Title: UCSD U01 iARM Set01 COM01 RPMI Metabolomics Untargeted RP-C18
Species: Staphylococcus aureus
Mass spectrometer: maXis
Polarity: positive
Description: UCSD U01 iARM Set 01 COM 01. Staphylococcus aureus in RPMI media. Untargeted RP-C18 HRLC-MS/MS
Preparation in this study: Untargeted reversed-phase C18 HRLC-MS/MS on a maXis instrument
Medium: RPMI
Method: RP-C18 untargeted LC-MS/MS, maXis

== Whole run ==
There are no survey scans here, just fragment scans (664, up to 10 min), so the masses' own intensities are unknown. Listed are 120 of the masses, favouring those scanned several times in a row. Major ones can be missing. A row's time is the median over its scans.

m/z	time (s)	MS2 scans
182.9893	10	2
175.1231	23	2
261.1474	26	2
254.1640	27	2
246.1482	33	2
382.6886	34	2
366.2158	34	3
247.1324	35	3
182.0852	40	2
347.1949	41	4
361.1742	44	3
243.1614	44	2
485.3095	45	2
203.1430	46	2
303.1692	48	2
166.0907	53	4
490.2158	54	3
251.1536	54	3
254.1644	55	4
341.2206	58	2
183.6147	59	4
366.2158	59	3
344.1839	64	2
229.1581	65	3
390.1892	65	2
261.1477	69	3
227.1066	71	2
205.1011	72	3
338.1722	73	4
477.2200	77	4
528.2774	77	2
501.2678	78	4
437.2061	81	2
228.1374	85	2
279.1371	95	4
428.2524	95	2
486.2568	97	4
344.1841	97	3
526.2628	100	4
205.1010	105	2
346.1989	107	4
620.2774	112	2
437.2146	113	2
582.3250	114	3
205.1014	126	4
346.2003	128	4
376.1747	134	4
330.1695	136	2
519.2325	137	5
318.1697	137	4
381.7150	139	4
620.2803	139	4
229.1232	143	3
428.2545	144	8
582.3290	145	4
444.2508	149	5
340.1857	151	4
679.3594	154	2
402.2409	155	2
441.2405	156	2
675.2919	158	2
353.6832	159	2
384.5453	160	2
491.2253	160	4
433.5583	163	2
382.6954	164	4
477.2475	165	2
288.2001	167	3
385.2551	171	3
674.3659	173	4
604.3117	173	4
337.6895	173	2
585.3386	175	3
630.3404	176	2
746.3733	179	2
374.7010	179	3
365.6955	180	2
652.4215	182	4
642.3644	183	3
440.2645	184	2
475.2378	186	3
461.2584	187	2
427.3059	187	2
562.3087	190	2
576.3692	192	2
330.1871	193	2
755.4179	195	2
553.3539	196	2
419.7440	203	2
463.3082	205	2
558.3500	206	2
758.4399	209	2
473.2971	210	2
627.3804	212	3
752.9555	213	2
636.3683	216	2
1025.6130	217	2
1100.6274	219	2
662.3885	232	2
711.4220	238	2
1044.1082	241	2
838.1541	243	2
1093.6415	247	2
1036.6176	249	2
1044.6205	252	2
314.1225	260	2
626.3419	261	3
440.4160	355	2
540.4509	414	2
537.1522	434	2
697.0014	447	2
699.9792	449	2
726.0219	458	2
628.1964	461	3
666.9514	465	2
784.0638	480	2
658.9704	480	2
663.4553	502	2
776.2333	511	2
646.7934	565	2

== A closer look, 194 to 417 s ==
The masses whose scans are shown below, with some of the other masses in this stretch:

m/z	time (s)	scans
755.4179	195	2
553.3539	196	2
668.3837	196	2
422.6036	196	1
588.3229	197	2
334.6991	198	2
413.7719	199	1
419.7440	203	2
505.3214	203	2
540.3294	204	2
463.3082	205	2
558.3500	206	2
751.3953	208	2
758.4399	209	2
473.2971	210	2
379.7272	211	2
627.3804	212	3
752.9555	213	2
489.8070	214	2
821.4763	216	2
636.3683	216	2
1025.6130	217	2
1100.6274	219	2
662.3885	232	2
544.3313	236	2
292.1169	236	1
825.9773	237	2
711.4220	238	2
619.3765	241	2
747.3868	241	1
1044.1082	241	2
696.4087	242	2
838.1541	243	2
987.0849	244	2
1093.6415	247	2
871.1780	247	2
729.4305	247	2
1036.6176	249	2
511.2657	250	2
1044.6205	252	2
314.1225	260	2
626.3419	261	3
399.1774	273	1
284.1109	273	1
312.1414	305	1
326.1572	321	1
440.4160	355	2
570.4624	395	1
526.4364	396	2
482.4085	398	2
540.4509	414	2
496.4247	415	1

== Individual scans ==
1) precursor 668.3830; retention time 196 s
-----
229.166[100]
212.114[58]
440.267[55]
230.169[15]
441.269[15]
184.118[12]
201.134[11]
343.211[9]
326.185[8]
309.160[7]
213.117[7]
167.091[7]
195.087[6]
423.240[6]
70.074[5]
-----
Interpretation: Candidate ion formulas, none certain: C38H54NO9+, score 0.21.

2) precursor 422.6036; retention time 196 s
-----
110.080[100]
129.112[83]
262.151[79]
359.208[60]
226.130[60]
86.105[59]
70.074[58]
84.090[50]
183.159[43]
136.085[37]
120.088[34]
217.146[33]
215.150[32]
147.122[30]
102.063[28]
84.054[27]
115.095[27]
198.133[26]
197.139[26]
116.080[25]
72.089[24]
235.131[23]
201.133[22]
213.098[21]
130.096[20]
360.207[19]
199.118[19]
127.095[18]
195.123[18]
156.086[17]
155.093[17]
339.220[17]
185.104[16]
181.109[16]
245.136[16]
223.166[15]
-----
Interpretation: No confident match or formula.

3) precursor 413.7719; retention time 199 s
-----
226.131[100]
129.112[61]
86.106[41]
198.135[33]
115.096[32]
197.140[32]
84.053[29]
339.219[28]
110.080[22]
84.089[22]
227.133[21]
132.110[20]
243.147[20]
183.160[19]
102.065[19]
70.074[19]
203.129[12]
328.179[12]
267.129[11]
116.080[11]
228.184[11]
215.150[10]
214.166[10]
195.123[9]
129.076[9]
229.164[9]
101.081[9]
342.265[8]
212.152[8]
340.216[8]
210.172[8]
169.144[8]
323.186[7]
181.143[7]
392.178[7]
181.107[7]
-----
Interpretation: Not annotated.

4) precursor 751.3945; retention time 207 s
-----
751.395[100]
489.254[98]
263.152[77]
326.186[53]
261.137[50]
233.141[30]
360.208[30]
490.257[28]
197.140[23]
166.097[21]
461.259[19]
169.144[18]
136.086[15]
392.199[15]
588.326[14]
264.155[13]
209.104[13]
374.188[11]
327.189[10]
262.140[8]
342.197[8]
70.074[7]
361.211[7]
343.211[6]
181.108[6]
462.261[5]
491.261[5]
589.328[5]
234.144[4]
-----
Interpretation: Not annotated.

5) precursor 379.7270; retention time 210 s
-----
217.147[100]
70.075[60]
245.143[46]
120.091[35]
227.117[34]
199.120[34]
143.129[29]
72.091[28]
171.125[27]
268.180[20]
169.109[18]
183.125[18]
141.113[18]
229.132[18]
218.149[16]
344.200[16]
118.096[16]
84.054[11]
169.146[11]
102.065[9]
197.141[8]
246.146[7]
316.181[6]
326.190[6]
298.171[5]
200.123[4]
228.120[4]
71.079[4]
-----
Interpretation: Unassigned.

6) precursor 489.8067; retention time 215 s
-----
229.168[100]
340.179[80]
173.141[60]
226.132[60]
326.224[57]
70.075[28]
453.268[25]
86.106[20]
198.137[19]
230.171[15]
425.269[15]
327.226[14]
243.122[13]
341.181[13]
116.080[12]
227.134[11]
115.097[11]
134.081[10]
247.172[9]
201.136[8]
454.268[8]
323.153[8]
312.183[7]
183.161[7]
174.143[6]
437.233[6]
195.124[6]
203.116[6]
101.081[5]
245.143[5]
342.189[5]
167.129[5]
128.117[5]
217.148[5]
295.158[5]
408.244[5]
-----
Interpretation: Not annotated.

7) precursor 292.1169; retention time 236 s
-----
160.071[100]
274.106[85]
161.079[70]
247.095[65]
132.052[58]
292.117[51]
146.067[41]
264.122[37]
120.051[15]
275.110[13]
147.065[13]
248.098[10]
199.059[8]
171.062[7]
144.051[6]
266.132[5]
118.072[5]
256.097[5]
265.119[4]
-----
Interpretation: Neutral losses: H2O to 274.106, CO to 264.122, CH3NO to 247.095.

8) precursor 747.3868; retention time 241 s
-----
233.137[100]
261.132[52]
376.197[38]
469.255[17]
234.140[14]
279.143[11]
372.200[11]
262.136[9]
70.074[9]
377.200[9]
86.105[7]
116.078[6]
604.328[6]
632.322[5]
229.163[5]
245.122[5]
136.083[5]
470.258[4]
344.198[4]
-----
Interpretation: No annotation.

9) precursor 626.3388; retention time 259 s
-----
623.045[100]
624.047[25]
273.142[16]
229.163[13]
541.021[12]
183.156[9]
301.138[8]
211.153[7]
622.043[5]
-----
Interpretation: Best ion formula, uncertain: C31H44N7O7+. A better scan would help confirm this. Some main peaks are unassigned, so the spectrum may be mixed.

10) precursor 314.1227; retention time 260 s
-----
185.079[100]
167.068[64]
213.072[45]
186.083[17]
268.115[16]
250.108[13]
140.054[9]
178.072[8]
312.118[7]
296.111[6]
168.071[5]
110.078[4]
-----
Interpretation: Neutral losses: CH2O2 to 268.115, CH2O2 + H2O to 250.108, C5H7NO3 to 185.079.

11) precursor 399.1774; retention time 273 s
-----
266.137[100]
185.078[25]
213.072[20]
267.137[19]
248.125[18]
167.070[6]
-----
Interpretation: Candidate ion formulas, none certain: C18H27N2O8+, score 0.13. Neutral losses: C5H8O4 to 267.137.

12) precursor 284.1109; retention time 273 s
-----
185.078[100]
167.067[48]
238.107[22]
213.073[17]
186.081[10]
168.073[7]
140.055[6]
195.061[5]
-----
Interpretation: Candidate ion formulas, none certain: C11H19NNaO6+, score 0.23.

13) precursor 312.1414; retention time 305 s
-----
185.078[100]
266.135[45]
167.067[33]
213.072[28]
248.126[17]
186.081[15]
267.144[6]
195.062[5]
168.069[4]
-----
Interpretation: Neutral losses: CH2O2 to 266.135, CH2O2 + H2O to 248.126.

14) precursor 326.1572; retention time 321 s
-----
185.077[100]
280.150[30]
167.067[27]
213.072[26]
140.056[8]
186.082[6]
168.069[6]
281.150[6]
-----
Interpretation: Candidate ion formulas, none certain: C11H24N3O8+, score 0.38. Neutral losses: CH2O2 to 280.150.

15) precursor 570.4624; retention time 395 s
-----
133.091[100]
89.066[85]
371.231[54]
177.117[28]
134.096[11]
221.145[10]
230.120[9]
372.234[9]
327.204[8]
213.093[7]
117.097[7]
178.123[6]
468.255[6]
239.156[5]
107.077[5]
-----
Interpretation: Best ion formula, uncertain: C29H64NO9+. A better scan would help confirm this. Some main peaks are unassigned, so the spectrum may be mixed.

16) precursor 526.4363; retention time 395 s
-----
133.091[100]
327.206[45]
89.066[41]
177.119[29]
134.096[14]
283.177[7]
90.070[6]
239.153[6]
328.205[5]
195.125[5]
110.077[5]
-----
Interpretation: Best ion formula, uncertain: C27H60NO8+. This spectrum alone may not be enough to confirm it. Some main peaks are unassigned, so the spectrum may be mixed.

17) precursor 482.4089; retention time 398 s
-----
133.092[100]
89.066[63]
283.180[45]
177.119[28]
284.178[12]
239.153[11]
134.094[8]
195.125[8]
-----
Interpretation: Composition C25H56NO7+; not identified further. A better scan would help confirm this. Some main peaks are unassigned, so the spectrum may be mixed.

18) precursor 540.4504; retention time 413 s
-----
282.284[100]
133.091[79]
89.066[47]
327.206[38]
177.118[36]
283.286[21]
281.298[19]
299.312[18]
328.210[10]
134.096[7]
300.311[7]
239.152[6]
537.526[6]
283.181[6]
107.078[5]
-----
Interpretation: Best ion formula, uncertain: C28H62NO8+. Some main peaks are unassigned, so the spectrum may be mixed.

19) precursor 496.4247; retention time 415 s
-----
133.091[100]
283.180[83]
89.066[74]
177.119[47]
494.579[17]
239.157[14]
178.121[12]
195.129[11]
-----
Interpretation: Best ion formula, uncertain: C26H58NO7+. A better scan would help confirm this. Some main peaks are unassigned, so the spectrum may be mixed.

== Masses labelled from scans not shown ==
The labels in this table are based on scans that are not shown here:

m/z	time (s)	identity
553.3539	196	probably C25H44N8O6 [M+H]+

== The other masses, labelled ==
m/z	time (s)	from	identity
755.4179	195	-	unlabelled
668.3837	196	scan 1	unlabelled
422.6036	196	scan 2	unlabelled
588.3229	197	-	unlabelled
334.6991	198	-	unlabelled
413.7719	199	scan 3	unlabelled
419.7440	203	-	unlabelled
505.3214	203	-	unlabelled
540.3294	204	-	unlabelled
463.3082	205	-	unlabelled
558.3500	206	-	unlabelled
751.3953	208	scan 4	unlabelled
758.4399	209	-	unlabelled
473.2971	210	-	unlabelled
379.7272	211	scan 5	unlabelled
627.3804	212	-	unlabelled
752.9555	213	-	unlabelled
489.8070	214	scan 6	unlabelled
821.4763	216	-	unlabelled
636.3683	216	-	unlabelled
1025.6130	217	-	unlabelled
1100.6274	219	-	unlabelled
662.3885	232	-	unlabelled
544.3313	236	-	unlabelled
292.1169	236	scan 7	unlabelled
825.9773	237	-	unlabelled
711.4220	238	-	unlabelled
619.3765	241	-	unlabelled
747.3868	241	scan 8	unlabelled
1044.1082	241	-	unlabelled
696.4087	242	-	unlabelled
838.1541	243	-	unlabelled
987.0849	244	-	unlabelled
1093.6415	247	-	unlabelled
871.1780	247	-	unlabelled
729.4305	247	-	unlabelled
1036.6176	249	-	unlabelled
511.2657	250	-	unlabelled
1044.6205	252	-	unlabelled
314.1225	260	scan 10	unlabelled
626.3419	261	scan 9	tentatively C31H44N7O7+ (the spectrum may be mixed)
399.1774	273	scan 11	unlabelled
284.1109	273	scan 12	unlabelled
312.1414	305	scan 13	unlabelled
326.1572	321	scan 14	unlabelled
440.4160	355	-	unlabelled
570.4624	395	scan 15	tentatively C29H64NO9+ (the spectrum may be mixed)
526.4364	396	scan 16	tentatively C27H60NO8+ (the spectrum may be mixed)
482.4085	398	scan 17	probably C25H56NO7+ (the spectrum may be mixed)
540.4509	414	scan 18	tentatively C28H62NO8+ (the spectrum may be mixed)
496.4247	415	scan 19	tentatively C26H58NO7+ (the spectrum may be mixed)